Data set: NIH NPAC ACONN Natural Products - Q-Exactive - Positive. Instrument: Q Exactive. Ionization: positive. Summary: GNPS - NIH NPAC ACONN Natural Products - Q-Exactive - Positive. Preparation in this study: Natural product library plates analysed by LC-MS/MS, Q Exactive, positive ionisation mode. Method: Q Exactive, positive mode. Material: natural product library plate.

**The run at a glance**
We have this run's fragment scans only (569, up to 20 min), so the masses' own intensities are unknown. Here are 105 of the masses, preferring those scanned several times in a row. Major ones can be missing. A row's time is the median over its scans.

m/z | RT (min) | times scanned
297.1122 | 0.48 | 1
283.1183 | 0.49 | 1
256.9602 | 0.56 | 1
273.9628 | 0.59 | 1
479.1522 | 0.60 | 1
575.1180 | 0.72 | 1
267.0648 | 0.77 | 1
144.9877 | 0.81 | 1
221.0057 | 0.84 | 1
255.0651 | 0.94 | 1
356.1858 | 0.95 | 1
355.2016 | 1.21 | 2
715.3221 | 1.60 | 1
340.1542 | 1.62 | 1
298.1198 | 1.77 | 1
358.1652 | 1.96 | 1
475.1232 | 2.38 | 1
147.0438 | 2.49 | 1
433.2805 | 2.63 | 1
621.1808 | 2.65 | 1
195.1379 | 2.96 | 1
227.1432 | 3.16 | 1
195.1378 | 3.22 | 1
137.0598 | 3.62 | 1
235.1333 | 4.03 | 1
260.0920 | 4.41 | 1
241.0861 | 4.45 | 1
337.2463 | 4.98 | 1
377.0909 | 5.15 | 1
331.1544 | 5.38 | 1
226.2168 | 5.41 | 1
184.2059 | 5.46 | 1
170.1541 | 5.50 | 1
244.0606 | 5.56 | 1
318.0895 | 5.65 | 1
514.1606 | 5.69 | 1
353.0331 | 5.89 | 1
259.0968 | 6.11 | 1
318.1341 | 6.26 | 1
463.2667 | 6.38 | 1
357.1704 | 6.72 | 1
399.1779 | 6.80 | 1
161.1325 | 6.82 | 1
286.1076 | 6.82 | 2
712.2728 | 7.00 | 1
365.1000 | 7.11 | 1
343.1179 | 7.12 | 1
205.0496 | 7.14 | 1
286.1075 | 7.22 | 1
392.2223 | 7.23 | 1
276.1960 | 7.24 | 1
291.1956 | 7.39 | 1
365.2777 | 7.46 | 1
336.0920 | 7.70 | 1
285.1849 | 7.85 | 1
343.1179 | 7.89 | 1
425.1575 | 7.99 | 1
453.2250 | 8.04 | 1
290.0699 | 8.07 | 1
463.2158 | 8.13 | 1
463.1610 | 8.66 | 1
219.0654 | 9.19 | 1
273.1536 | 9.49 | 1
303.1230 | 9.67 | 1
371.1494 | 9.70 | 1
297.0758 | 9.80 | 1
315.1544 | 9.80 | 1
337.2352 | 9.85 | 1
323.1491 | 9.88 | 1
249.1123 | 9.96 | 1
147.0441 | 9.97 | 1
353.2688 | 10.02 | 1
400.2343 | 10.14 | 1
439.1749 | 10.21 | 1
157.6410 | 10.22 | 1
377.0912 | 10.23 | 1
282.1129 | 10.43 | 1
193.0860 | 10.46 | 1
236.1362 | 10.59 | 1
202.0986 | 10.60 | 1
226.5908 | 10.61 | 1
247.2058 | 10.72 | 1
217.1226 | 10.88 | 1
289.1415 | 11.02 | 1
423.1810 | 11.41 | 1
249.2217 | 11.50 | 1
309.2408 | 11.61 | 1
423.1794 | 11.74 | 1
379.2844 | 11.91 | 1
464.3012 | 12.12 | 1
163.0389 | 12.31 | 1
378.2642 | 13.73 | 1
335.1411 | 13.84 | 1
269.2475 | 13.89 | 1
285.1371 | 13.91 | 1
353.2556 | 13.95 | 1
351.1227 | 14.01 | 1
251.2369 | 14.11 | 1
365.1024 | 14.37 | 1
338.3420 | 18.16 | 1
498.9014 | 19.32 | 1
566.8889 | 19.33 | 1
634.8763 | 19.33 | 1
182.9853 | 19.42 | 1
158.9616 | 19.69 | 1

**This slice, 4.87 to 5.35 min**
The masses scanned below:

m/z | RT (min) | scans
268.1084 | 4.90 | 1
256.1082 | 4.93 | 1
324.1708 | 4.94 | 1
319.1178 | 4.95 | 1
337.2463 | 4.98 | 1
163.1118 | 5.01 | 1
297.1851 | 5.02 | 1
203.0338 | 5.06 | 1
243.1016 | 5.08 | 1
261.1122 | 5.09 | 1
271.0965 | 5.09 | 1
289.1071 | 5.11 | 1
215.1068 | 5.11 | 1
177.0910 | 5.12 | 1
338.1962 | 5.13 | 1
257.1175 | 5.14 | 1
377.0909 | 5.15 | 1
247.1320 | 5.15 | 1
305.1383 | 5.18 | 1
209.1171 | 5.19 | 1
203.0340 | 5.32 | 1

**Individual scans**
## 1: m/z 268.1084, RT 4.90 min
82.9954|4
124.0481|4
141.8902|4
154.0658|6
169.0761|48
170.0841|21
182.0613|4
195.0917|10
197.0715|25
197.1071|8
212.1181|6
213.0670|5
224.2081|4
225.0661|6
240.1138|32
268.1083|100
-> Composition C15H14N3O2+; not identified further.
Fragment ions: 154.0658 = C11H8N+; 169.0761 = C11H9N2+ (loss of C4H5NO2); 170.0841 = C11H10N2+•; 195.0917 = C13H11N2+ (loss of C2H3NO2); 197.0715 = C12H9N2O+ (loss of C3H5NO); 197.1071 = C13H13N2+ (loss of C2HNO2); 212.1181 = C13H14N3+ (loss of C2O2); 225.0661 = C13H9N2O2+ (loss of C2H5N); 240.1138 = C14H14N3O+ (loss of CO); 268.1083 = precursor

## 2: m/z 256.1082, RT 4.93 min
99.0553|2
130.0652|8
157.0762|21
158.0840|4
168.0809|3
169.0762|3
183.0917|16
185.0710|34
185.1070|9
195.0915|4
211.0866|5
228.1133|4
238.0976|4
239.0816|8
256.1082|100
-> Composition C14H14N3O2+; not identified further.
Fragment ions: 99.0553 = C4H7N2O+; 130.0652 = C9H8N+; 157.0762 = C10H9N2+ (loss of C4H5NO2); 158.0840 = C10H10N2+•; 168.0809 = C12H10N+ (loss of C2H4N2O2); 169.0762 = C11H9N2+ (loss of C3H5NO2); 183.0917 = C12H11N2+ (loss of C2H3NO2); 185.0710 = C11H9N2O+ (loss of C3H5NO); 185.1070 = C12H13N2+ (loss of C2HNO2); 195.0915 = C13H11N2+ (loss of CH3NO2); 211.0866 = C13H11N2O+ (loss of CH3NO); 228.1133 = C13H14N3O+ (loss of CO); 238.0976 = C14H12N3O+ (loss of H2O); 239.0816 = C14H11N2O2+ (loss of NH3); 256.1082 = precursor

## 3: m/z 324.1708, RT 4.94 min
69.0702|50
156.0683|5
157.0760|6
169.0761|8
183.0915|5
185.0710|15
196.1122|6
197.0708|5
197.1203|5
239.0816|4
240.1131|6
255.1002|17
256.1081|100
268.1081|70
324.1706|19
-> Likely neoechinulin A, C=CC(C)(C)c1[nH]c2ccccc2c1C=C1NC(=O)C(C)NC1=O or a close isomer (C19H21N3O2, [M+H]+). Class: Carboxylic acids and derivatives.
Chance of each structure for C19H21N3O2 [M+H]+: neoechinulin A, C=CC(C)(C)c1[nH]c2ccccc2c1C=C1NC(=O)C(C)NC1=O: 0.46; other: 0.54
Fragment ions: 69.0702 = C5H9+; 157.0760 = C10H9N2+; 169.0761 = C11H9N2+; 183.0915 = C12H11N2+; 185.0710 = C11H9N2O+; 196.1122 = C14H14N+; 197.0708 = C12H9N2O+; 239.0816 = C14H11N2O2+ (loss of C5H11N); 240.1131 = C14H14N3O+ (loss of C5H8O); 255.1002 = C14H13N3O2+•; 256.1081 = C14H14N3O2+ (loss of C5H8); 268.1081 = C15H14N3O2+ (loss of C4H8); 324.1706 = precursor

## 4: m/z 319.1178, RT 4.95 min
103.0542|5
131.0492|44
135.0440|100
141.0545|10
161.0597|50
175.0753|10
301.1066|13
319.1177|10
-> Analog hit: 7,8-dihydromethysticin | COC1=CC(=O)OC(CCc2ccc3c(c2)OCO3)C1 | [M+H]+ | delta +42.0106 | +C2H2O. So [M+H]+ of C17H18O6. Treat the relationship as a lead only.
Fragment ions: 103.0542 = C8H7+; 131.0492 = C9H7O+; 135.0440 = C8H7O2+; 161.0597 = C10H9O2+; 301.1066 = C17H17O5+ (loss of H2O); 319.1177 = precursor

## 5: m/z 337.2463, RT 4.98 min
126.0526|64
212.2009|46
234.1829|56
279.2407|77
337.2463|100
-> Likely 2-[3-(decanoylamino)propyl-dimethylazaniumyl]acetate, CCCCCCCCCC(=O)NCCC[N+](C)(C)CC(=O)[O-] (C17H34N2O3, [M+Na]+).
Chance of each structure for C17H34N2O3 [M+Na]+: 2-[3-(decanoylamino)propyl-dimethylazaniumyl]acetate, CCCCCCCCCC(=O)NCCC[N+](C)(C)CC(=O)[O-]: 0.72; other: 0.28
Fragment ions: 126.0526 = C4H9NNaO2+; 212.2009 = C13H26NO+ (piece *CCCNC(=O)CCCCCCCCC); 234.1829 = C13H25NNaO+; 279.2407 = C15H32N2NaO+ (piece *[N+](C)(C)CCCNC(=O)CCCCCCCCC); 337.2463 = precursor

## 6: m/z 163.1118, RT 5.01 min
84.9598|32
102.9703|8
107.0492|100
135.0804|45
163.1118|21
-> Composition C11H15O+; not identified further.
Fragment ions: 107.0492 = C7H7O+ (loss of C4H8); 135.0804 = C9H11O+ (loss of C2H4); 163.1118 = precursor

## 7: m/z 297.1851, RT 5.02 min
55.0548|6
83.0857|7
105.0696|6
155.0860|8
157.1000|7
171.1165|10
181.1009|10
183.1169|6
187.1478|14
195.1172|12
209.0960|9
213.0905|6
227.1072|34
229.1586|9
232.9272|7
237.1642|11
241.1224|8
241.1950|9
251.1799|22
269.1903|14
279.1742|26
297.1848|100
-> Composition C20H25O2+; not identified further.
Fragment ions: 55.0548 = C4H7+; 83.0857 = C6H11+; 105.0696 = C8H9+; 155.0860 = C12H11+; 171.1165 = C13H15+; 181.1009 = C14H13+; 183.1169 = C14H15+; 187.1478 = C14H19+; 195.1172 = C15H15+; 209.0960 = C15H13O+ (loss of C5H12O); 213.0905 = C14H13O2+ (loss of C6H12); 227.1072 = C15H15O2+ (loss of C5H10); 229.1586 = C16H21O+ (loss of C4H4O); 237.1642 = C18H21+ (loss of C2H4O2); 241.1224 = C16H17O2+ (loss of C4H8); 241.1950 = C18H25+ (loss of C2O2); 251.1799 = C19H23+ (loss of CH2O2); 269.1903 = C19H25O+ (loss of CO); 279.1742 = C20H23O+ (loss of H2O); 297.1848 = precursor

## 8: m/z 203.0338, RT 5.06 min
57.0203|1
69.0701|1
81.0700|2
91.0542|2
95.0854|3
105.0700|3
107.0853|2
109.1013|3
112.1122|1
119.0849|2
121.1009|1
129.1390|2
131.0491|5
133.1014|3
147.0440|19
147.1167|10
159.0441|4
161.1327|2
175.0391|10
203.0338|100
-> Composition C11H7O4+; not identified further. May be an in-source fragment.
Fragment ions: 131.0491 = C9H7O+ (loss of C2O3); 147.0440 = C9H7O2+ (loss of C2O2); 159.0441 = C10H7O2+ (loss of CO2); 175.0391 = C10H7O3+ (loss of CO); 203.0338 = precursor

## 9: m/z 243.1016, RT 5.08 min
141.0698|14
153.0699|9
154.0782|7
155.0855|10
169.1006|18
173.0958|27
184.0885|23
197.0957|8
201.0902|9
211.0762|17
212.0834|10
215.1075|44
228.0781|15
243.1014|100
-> Composition C15H15O3+; not identified further.
Fragment ions: 141.0698 = C11H9+; 153.0699 = C12H9+ (loss of C3H6O3); 154.0782 = C12H10+•; 155.0855 = C12H11+ (loss of C3H4O3); 169.1006 = C13H13+ (loss of C2H2O3); 173.0958 = C12H13O+ (loss of C3H2O2); 184.0885 = C13H12O+•; 197.0957 = C14H13O+ (loss of CH2O2); 201.0902 = C13H13O2+ (loss of C2H2O); 211.0762 = C14H11O2+ (loss of CH4O); 212.0834 = C14H12O2+•; 215.1075 = C14H15O2+ (loss of CO); 228.0781 = C14H12O3+•; 243.1014 = precursor

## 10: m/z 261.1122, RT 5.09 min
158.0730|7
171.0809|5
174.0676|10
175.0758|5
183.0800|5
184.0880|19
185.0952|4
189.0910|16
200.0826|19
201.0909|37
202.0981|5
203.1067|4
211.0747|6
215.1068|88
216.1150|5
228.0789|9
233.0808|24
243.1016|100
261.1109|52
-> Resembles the [M+H]+ spectrum of (R)Semivioxanthin (COc1cc(O)c2c(O)c3c(cc2c1)CC(C)OC3=O, m/z 275.0914); the precursor differs by +H2 -O. That gives C15H16O4 ([M+H]+). The formula is firmer than the structure.
Fragment ions: 183.0800 = C13H11O+ (loss of C2H6O3); 184.0880 = C13H12O+•; 200.0826 = C13H12O2+•; 201.0909 = C13H13O2+ (loss of C2H4O2); 211.0747 = C14H11O2+; 215.1068 = C14H15O2+ (loss of CH2O2); 243.1016 = C15H15O3+ (loss of H2O); 261.1109 = precursor

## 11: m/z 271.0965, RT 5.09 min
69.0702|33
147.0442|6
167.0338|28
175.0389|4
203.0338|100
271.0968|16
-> Likely formula C16H14O4 ([M+H]+, ion C16H15O4+).
Chance of each structure for C16H14O4 [M+H]+: Imperatorin, CC(C)=CCOc1c2occc2cc2ccc(=O)oc12: 0.25; other: 0.75
Fragment ions: 69.0702 = C5H9+; 147.0442 = C9H7O2+; 167.0338 = C8H7O4+; 175.0389 = C10H7O3+ (loss of C6H8O); 203.0338 = C11H7O4+ (loss of C5H8); 271.0968 = precursor

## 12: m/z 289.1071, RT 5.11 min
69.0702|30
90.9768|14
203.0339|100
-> Likely formula C16H16O5 ([M+H]+, ion C16H17O5+).
Chance of each structure for C16H16O5 [M+H]+: CC(CO)CCOc1c2occc2cc2ccc(=O)oc12 (in silico): 0.17; Pranferol, CC(C)C(O)COc1c2ccoc2cc2oc(=O)ccc12: 0.03; CC(C)(O)CCOc1c2occc2cc2ccc(=O)oc12 (in silico): 0.03; other: 0.77
Fragment ions: 69.0702 = C5H9+; 203.0339 = C11H7O4+ (loss of C5H10O)

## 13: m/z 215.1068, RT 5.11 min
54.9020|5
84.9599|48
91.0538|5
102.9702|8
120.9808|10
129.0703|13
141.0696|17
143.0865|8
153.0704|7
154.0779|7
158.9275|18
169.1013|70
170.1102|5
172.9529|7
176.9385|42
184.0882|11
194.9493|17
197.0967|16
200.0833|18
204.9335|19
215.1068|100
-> Composition C14H15O2+; not identified further.

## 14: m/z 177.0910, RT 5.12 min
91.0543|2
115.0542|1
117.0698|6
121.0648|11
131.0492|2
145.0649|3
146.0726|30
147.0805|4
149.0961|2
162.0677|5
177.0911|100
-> Composition C11H13O2+; not identified further.
Fragment ions: 91.0543 = C7H7+ (loss of C4H6O2); 115.0542 = C9H7+ (loss of C2H6O2); 117.0698 = C9H9+ (loss of C2H4O2); 121.0648 = C8H9O+ (loss of C3H4O); 131.0492 = C9H7O+ (loss of C2H6O); 145.0649 = C10H9O+ (loss of CH4O); 146.0726 = C10H10O+•; 147.0805 = C10H11O+ (loss of CH2O); 149.0961 = C10H13O+ (loss of CO); 162.0677 = C10H10O2+•; 177.0911 = precursor

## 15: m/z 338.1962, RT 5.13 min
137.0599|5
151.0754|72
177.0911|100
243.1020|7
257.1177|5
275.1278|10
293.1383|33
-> Composition C18H28NO5+; not identified further.
Fragment ions: 137.0599 = C8H9O2+; 151.0754 = C9H11O2+; 177.0911 = C11H13O2+; 243.1020 = C15H15O3+; 257.1177 = C16H17O3+; 275.1278 = C16H19O4+; 293.1383 = C16H21O5+ (loss of C2H7N)

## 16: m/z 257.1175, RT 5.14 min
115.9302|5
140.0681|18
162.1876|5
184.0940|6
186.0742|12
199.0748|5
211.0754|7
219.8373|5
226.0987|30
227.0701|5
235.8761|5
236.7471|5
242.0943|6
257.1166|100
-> Likely formula C16H16O3 ([M+H]+, ion C16H17O3+).

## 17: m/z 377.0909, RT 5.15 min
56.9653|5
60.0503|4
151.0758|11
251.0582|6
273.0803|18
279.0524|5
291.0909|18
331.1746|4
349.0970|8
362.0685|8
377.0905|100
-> Precursor loses CO to 349.0970, C3H2O3 to 291.0909. Low-mass fragments fit 151.0758 C9H11O2+.

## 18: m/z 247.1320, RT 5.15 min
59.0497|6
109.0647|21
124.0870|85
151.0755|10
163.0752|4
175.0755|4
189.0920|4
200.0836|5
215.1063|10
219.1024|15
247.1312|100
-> Precursor loses CH4O to 215.1063. Low-mass fragments fit 151.0755 C9H11O2+, 124.0870 C6H10N3+, 109.0647 C7H9O+.

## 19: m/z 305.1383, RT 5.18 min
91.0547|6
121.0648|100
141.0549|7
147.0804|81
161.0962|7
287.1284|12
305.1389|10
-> Likely formula C17H20O5 ([M+H]+, ion C17H21O5+).
Chance of each structure for C17H20O5 [M+H]+: COc1ccc(CCC(O)Cc2cc(OC)cc(=O)o2)cc1 (in silico): 0.14; other: 0.86
Fragment ions: 91.0547 = C7H7+; 121.0648 = C8H9O+; 141.0549 = C7H9O3+; 147.0804 = C10H11O+; 161.0962 = C11H13O+; 287.1284 = C17H19O4+ (loss of H2O); 305.1389 = precursor

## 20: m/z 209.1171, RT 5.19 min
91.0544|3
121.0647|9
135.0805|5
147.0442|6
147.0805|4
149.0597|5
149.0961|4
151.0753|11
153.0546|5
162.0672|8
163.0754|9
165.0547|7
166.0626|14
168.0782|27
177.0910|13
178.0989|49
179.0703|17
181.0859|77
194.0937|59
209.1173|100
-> Composition C12H17O3+; not identified further.
Chance of each structure: alpha-Asarone, CC=Cc1cc(OC)c(OC)cc1OC as [M+H]+: 0.06; Isoelemicin, CC=Cc1cc(OC)c(OC)c(OC)c1 as [M+H]+: 0.06; 1-(3,4,5-trimethoxyphenyl)propan-2-ol, COc1cc(CC(C)O)cc(OC)c1OC as [M+H-H2O]+ (in silico): 0.03; other: 0.85
Fragment ions: 91.0544 = C7H7+; 121.0647 = C8H9O+ (loss of C4H8O2); 135.0805 = C9H11O+ (loss of C3H6O2); 147.0442 = C9H7O2+; 147.0805 = C10H11O+ (loss of C2H6O2); 149.0597 = C9H9O2+ (loss of C3H8O); 149.0961 = C10H13O+ (loss of C2H4O2); 151.0753 = C9H11O2+ (loss of C3H6O); 153.0546 = C8H9O3+ (loss of C4H8); 162.0672 = C10H10O2+•; 163.0754 = C10H11O2+ (loss of C2H6O); 165.0547 = C9H9O3+ (loss of C3H8); 166.0626 = C9H10O3+•; 168.0782 = C9H12O3+•; 177.0910 = C11H13O2+ (loss of CH4O); 178.0989 = C11H14O2+•; 179.0703 = C10H11O3+ (loss of C2H6); 181.0859 = C10H13O3+ (loss of C2H4); 194.0937 = C11H14O3+•; 209.1173 = precursor

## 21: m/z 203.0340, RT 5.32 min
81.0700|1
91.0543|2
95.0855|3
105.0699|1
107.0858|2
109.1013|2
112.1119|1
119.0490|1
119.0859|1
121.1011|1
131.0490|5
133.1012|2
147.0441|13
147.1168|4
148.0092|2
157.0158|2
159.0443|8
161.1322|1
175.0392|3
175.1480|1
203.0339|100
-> Tentative composition C11H7O4+. May be an in-source fragment.
Fragment ions: 119.0490 = C8H7O+ (loss of C3O3); 131.0490 = C9H7O+ (loss of C2O3); 147.0441 = C9H7O2+ (loss of C2O2); 159.0443 = C10H7O2+ (loss of CO2); 175.0392 = C10H7O3+ (loss of CO); 203.0339 = precursor

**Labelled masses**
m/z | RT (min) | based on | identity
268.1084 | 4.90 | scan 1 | C15H14N3O2+
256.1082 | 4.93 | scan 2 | C14H14N3O2+
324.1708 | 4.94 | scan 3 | likely neoechinulin A or an isomer, C19H21N3O2 [M+H]+
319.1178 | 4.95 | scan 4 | probably C17H18O6 [M+H]+
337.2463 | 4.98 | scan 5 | likely 2-[3-(decanoylamino)propyl-dimethylazaniumyl]acetate, C17H34N2O3 [M+Na]+, usually a lab contaminant
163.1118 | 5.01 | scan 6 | C11H15O+
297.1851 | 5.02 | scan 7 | C20H25O2+
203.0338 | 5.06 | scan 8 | probably C11H7O4+
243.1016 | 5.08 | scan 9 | C15H15O3+
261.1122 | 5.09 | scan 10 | probably C15H16O4 [M+H]+
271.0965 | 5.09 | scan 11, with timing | probably [M+H-H2O]+ of the molecule that gives 289.1071 (C16H16O5)
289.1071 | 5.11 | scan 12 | probably C16H16O5 [M+H]+
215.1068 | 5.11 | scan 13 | probably C14H15O2+
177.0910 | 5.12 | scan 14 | C11H13O2+
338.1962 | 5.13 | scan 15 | C18H28NO5+
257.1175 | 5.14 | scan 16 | probably C16H16O3 [M+H]+
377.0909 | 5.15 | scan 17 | not assigned
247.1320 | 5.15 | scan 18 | not assigned
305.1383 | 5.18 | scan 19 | probably C17H20O5 [M+H]+
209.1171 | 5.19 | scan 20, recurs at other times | C12H17O3+ (perhaps background, or a peak's tail)
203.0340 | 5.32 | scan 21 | tentatively C11H7O4+

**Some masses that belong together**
- At 5.11 min, 2 masses probably come from one molecule, C16H16O5: 289.1071 [M+H]+ and 271.0965 [M+H-H2O]+.